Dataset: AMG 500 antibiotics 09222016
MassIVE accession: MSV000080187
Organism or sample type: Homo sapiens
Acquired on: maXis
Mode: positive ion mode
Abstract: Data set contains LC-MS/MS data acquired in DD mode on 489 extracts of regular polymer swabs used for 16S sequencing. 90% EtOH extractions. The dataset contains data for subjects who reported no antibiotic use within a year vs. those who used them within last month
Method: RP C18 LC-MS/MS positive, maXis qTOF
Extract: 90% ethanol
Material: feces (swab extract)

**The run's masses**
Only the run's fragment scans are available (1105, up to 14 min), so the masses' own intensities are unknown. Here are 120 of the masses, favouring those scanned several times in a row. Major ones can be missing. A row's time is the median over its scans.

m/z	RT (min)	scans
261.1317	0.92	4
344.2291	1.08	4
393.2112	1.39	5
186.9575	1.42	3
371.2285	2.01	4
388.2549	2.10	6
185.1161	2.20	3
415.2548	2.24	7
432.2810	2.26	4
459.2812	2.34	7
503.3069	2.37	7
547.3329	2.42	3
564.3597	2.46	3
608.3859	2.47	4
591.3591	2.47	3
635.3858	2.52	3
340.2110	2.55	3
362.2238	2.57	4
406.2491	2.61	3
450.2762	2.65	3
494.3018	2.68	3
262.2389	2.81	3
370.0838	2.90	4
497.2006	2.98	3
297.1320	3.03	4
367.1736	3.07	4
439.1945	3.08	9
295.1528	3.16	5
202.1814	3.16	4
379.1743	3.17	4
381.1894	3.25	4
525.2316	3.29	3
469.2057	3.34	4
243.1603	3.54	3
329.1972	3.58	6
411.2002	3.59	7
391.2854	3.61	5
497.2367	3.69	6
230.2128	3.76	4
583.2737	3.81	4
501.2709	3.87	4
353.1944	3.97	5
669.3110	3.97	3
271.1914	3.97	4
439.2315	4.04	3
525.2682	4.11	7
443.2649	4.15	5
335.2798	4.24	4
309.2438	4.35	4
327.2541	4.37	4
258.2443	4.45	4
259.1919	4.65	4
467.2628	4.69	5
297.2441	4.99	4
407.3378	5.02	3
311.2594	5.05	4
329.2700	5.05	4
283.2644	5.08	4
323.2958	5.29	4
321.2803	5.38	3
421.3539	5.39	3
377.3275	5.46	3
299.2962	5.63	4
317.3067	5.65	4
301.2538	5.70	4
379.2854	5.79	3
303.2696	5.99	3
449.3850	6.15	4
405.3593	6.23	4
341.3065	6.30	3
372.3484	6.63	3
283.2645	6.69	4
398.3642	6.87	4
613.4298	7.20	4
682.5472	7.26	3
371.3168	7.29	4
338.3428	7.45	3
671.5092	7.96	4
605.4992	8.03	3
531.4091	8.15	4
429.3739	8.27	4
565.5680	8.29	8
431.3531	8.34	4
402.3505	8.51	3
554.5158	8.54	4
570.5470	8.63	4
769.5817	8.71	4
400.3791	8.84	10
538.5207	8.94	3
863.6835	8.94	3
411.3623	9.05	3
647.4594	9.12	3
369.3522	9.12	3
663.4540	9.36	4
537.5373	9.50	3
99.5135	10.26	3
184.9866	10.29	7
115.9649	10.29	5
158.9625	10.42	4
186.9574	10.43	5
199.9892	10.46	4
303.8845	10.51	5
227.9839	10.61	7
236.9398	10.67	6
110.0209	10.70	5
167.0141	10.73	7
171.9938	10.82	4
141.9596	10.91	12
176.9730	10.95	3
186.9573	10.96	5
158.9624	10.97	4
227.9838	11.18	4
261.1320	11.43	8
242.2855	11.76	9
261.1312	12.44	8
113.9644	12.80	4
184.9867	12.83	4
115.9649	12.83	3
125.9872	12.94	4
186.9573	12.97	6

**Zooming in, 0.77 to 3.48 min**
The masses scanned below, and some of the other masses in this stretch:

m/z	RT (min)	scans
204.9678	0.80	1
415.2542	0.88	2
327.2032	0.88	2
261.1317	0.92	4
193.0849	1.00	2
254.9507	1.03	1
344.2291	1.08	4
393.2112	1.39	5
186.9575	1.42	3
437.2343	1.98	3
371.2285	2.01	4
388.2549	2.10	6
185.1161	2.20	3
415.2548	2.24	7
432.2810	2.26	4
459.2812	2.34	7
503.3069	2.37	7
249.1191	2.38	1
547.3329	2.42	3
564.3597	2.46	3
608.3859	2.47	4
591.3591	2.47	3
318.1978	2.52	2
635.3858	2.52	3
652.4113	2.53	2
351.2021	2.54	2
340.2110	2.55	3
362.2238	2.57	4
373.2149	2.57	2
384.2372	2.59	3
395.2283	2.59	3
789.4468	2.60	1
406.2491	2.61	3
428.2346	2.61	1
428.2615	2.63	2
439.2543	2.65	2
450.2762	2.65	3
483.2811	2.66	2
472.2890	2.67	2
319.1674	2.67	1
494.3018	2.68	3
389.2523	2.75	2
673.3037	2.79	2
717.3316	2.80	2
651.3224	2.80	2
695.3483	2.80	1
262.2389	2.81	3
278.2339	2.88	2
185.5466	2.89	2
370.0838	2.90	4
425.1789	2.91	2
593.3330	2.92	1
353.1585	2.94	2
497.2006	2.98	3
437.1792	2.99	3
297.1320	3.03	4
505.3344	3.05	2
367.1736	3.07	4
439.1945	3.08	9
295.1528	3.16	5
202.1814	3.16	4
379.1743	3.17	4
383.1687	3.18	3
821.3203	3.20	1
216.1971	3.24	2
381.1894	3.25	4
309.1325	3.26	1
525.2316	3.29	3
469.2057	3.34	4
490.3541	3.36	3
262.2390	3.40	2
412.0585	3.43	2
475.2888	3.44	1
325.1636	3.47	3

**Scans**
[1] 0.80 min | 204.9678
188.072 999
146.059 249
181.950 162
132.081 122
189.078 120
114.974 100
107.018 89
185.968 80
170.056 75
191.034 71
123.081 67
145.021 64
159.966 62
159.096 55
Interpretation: Likely inorganic or metal-containing ion. A better scan would help confirm this. (p = 0.64)

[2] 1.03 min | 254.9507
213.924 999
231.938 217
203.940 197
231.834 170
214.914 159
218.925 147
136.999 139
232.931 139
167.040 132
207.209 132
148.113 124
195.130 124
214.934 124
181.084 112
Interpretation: No formula scored well. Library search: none.

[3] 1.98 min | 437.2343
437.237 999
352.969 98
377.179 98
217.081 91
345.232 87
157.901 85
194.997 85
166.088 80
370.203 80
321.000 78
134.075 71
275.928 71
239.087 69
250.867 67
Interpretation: Best ion formula, uncertain: C18H38NaO10+. This ion alone may not settle the call.

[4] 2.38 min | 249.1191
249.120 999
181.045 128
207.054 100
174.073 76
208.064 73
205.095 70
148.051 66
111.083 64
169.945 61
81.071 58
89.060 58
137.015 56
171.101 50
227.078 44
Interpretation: No formula scored well. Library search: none.

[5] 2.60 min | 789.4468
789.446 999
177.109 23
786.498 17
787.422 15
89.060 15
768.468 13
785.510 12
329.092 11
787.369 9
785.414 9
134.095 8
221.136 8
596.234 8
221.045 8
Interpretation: Fragments with one fitting formula: 89.060 C4H9O2+. No formula scored well. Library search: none.

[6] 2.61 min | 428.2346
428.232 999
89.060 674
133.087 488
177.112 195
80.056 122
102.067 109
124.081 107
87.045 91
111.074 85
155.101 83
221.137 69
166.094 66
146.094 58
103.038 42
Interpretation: Fragments with one fitting formula: 89.060 C4H9O2+, 87.045 C4H7O2+. No formula scored well. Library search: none.

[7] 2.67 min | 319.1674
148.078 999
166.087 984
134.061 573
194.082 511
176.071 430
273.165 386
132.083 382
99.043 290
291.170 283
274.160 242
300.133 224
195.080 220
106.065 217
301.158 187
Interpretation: Neutral losses: H2O to 301.158, CH2O2 to 273.165. Ion formula C17H23N2O4+; adduct and structure open. A better scan would help confirm this.

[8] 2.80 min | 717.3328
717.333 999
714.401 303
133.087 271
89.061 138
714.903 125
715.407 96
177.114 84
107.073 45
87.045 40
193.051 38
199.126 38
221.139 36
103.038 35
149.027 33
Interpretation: Fragments with one fitting formula: 89.061 C4H9O2+, 87.045 C4H7O2+. No formula scored well. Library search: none.

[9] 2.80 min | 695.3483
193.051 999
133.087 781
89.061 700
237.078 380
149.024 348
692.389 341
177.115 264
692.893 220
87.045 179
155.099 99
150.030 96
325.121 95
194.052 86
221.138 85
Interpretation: Fragments with one fitting formula: 89.061 C4H9O2+, 87.045 C4H7O2+. No formula scored well. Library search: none.

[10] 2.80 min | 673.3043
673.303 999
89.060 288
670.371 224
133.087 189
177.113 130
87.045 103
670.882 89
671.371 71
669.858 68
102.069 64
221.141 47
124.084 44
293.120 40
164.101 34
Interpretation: Fragments with one fitting formula: 89.060 C4H9O2+, 87.045 C4H7O2+. No formula scored well. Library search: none.

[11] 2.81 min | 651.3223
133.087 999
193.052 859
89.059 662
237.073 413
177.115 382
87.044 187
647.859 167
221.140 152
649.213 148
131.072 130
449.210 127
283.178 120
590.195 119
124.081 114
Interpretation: C30H51O15+; most likely C30H50O15 as [M+H]+. No structure assigned. (p = 0.82) Likely class: Benzene and substituted derivatives. A better scan would help confirm this.

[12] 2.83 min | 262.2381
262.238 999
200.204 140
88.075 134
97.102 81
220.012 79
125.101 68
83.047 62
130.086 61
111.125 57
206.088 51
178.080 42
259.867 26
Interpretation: Best ion formula, uncertain: C14H32NO3+.

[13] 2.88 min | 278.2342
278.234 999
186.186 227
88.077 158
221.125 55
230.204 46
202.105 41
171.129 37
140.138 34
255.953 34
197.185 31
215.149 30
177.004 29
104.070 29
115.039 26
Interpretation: Best ion formula, uncertain: C14H32NO4+. A better scan would help confirm this.

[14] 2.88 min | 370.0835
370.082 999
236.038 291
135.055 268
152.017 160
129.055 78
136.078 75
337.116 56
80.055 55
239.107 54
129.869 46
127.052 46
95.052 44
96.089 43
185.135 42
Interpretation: Fragments with one fitting formula: 136.078 C8H10NO+. No formula scored well. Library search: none.

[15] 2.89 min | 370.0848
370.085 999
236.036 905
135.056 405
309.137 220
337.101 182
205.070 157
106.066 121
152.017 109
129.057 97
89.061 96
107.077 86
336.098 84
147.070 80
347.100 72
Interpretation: Fragments: 135.056 C7H7N2O+, 106.066 C7H8N+. Best ion formula, uncertain: C16H15F3N3O2S+. (p = 0.61)

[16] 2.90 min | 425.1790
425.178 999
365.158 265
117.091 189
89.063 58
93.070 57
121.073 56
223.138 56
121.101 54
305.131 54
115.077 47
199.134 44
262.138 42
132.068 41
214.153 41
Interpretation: Fragments with one fitting formula: 115.077 C6H11O2+, 93.070 C7H9+. No formula scored well. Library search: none.

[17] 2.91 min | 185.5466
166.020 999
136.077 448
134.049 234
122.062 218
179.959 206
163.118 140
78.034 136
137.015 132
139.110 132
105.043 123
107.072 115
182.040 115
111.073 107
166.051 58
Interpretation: No formula scored well. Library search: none.

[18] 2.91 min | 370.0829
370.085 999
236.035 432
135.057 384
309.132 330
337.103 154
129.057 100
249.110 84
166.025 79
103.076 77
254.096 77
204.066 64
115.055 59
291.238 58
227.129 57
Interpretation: Fragments: 249.110 C15H15F2O+, 103.076 C5H11O2+. Best ion formula, uncertain: C16H15F3N3O2S+. (p = 0.61)

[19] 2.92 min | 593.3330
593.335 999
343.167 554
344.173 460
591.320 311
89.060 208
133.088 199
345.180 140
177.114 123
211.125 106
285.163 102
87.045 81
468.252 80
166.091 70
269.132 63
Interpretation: Best ion formula, uncertain: C33H45N4O6+. The call may need more than this one scan. (p = 0.68).
Ranked candidates for C33H44N4O6 [M+H]+: Urobilinogen, CCC1=C(C)C(Cc2[nH]c(Cc3[nH]c(CC4NC(=O)C(C)=C4CC)c(C)c3CCC(=O)O)c(CCC(=O)O)c2C)NC1=O 23%; none of these 77%

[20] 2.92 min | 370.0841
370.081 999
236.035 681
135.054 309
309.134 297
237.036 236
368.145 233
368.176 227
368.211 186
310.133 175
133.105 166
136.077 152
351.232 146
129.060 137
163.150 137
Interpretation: Fragments with one fitting formula: 163.150 C12H19+. No formula scored well. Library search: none.

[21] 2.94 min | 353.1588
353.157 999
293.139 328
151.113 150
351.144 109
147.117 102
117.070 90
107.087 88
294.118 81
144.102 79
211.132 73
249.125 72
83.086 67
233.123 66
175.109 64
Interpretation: Neutral losses: C2H4O2 to 293.139. Fragments with one fitting formula: 151.113 C10H15O+, 147.117 C11H15+, 117.070 C9H9+, 107.087 C8H11+, 83.086 C6H11+. No formula scored well. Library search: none.

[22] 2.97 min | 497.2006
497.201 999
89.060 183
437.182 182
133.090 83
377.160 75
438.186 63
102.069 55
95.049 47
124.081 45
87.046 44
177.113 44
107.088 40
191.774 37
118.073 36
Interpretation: Neutral losses: C2H4O2 to 437.182. Fragments with one fitting formula: 89.060 C4H9O2+, 87.046 C4H7O2+. No formula scored well. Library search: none.

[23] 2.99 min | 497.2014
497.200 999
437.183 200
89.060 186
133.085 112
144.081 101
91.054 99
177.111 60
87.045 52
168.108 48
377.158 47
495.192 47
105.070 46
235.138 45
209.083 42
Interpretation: Neutral losses: C2H4O2 to 437.183. Fragments with one fitting formula: 105.070 C8H9+, 89.060 C4H9O2+, 87.045 C4H7O2+. No formula scored well. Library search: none.

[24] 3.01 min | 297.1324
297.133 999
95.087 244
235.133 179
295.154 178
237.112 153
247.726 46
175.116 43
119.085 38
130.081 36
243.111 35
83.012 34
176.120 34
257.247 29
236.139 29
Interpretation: Neutral losses: C2H4O2 to 237.112. C13H22NaO6+; most likely C13H22O6 as [M+Na]+. No structure assigned. A better scan would help confirm this. (p = 0.91).
Ranked candidates for C13H22O6 [M+Na]+: 2,2-bis(acetyloxymethyl)pentyl acetate, CCCC(COC(C)=O)(COC(C)=O)COC(C)=O 17%; (3,5-diacetyloxy-2,4-dimethylpentyl) acetate, CC(=O)OCC(C)C(OC(C)=O)C(C)COC(C)=O 8%; none of these 75%

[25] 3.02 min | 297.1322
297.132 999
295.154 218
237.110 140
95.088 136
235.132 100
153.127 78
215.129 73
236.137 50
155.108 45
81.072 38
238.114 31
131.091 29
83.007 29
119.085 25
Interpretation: Ion formula C13H22NaO6+; adduct and structure open. A better scan would help confirm this.

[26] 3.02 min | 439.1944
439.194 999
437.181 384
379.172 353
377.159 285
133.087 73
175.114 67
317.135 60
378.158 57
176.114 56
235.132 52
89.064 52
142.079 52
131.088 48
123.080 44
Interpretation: Ion formula C20H32NaO9+; adduct and structure open. A better scan would help confirm this.

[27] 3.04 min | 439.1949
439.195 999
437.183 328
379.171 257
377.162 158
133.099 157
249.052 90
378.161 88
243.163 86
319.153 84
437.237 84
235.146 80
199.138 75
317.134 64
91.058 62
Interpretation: Ion formula C20H32NaO9+; adduct and structure open. A better scan would help confirm this.

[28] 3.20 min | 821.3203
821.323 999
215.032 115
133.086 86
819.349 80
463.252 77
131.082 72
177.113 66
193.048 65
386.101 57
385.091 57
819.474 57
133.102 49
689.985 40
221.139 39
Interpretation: Fragments with one fitting formula: 133.102 C10H13+. No formula scored well. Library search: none.

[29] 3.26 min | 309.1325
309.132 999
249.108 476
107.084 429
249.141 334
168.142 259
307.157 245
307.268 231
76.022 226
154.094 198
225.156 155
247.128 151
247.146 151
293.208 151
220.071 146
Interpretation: Best ion formula, uncertain: C14H22NaO6+. A better scan would help confirm this.

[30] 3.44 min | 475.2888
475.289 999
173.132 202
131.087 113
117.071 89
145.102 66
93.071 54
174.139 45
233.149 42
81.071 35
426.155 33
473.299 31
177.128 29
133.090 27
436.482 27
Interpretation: Fragments with one fitting formula: 145.102 C11H13+, 131.087 C10H11+, 117.071 C9H9+, 93.071 C7H9+, 81.071 C6H9+. No formula scored well. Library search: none.

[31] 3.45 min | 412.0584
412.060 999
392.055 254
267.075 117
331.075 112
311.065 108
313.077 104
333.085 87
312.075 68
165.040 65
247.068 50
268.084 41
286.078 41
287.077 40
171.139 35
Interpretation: Neutral losses: HF to 392.055. Peaks explained: 392.055 C17H12F2N3O4S+, 333.085 C17H12F3N2O2+, 331.075 C17H13F2N2OS+. Likely Carboxylic acid celecoxib, NS(=O)(=O)c1ccc(-n2nc(C(F)(F)F)cc2-c2ccc(C(=O)O)cc2)cc1 (C17H12F3N3O4S, [M+H]+). (p = 0.83).
Ranked candidates for C17H12F3N3O4S [M+H]+: Carboxylic acid celecoxib, NS(=O)(=O)c1ccc(-n2nc(C(F)(F)F)cc2-c2ccc(C(=O)O)cc2)cc1 83%; none of these 17%

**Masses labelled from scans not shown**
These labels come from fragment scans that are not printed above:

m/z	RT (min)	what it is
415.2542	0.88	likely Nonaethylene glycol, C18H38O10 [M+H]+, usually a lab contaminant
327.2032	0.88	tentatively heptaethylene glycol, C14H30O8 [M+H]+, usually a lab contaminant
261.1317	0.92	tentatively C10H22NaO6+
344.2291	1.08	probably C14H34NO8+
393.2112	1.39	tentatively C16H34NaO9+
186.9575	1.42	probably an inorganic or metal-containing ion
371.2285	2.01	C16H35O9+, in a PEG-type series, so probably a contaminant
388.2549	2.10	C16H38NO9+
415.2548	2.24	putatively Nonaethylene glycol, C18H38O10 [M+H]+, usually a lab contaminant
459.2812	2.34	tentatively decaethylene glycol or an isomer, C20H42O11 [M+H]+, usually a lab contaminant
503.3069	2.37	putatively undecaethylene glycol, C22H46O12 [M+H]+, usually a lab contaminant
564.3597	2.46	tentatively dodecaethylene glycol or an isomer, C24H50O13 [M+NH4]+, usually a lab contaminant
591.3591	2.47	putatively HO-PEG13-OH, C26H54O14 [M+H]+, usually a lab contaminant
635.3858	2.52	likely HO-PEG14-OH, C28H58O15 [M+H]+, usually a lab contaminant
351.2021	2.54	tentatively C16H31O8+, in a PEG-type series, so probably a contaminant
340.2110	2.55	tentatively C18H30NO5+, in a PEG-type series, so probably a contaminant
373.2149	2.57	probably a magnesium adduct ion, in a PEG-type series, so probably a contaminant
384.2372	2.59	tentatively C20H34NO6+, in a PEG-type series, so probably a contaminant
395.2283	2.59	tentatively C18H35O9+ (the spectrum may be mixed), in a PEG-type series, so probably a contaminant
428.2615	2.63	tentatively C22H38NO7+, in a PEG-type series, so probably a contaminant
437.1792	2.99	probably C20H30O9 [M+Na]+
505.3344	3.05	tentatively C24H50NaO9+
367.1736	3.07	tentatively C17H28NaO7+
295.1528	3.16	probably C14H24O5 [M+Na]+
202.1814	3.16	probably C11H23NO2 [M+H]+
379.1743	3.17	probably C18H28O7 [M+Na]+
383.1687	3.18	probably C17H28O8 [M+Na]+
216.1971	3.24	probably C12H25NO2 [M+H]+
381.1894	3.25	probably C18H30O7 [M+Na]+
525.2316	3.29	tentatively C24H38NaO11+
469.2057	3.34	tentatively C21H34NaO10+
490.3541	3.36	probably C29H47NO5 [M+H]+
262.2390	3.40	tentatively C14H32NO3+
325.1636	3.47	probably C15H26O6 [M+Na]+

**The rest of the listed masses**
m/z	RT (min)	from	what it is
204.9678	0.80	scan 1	probably an inorganic or metal-containing ion
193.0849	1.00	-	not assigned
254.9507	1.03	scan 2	not assigned
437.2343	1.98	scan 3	tentatively C18H38NaO10+
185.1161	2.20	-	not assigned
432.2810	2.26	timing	probably [M+NH4]+ of the molecule that gives 415.2548 (putatively Nonaethylene glycol), usually a lab contaminant
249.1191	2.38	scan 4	not assigned
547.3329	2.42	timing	probably [M+H]+ of the molecule that gives 564.3597 (tentatively dodecaethylene glycol or an isomer), usually a lab contaminant
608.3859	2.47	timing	probably [M+NH4]+ of the molecule that gives 591.3591 (putatively HO-PEG13-OH), usually a lab contaminant
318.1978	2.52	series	likely a PEG-type polymer or detergent, one of a series with steps of C2H4O
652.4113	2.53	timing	probably [M+NH4]+ of the molecule that gives 635.3858 (likely HO-PEG14-OH), usually a lab contaminant
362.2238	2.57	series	likely a PEG-type polymer or detergent, one of a series with steps of C2H4O
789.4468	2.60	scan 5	not assigned
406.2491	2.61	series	likely a PEG-type polymer or detergent, one of a series with steps of C2H4O
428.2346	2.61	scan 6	not assigned
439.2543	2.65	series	likely a PEG-type polymer or detergent, one of a series with steps of C2H4O
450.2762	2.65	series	likely a PEG-type polymer or detergent, one of a series with steps of C2H4O
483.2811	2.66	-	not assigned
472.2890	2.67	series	likely a PEG-type polymer or detergent, one of a series with steps of C2H4O
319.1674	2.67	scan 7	probably C17H23N2O4+
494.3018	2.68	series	likely a PEG-type polymer or detergent, one of a series with steps of C2H4O
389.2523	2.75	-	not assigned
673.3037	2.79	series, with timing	probably [M+Na]+ of the molecule that gives 651.3224 (C30H50O15)
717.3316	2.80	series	likely a PEG-type polymer or detergent, one of a series with steps of C2H4O
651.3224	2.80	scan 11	probably C30H50O15 [M+H]+
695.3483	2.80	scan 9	not assigned
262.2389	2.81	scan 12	tentatively C14H32NO3+
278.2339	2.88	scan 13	tentatively C14H32NO4+
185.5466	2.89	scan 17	not assigned
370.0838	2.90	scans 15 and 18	tentatively C16H15F3N3O2S+
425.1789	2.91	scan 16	not assigned
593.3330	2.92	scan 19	tentatively C33H45N4O6+
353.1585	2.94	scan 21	not assigned
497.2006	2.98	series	likely a PEG-type polymer or detergent, one of a series with steps of C2H4O
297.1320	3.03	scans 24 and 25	probably C13H22O6 [M+Na]+
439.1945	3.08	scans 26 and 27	probably C20H32NaO9+
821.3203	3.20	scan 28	not assigned
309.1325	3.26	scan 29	tentatively C14H22NaO6+
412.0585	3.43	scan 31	likely Carboxylic acid celecoxib, C17H12F3N3O4S [M+H]+
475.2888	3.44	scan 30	not assigned

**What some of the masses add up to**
- At 2.24 min, 2 masses probably come from one molecule, putatively Nonaethylene glycol (C18H38O10), usually a lab contaminant: 415.2548 [M+H]+ and 432.2810 [M+NH4]+.
- At 2.46 min, 2 masses probably come from one molecule, tentatively dodecaethylene glycol or an isomer (C24H50O13), usually a lab contaminant: 564.3597 [M+NH4]+ and 547.3329 [M+H]+.
- At 2.47 min, 2 masses probably come from one molecule, putatively HO-PEG13-OH (C26H54O14), usually a lab contaminant: 591.3591 [M+H]+ and 608.3859 [M+NH4]+.
- At 2.52 min, 2 masses probably come from one molecule, likely HO-PEG14-OH (C28H58O15), usually a lab contaminant: 635.3858 [M+H]+ and 652.4113 [M+NH4]+.
- At 2.80 min, 2 masses probably come from one molecule, C30H50O15: 651.3224 [M+H]+ and 673.3037 [M+Na]+.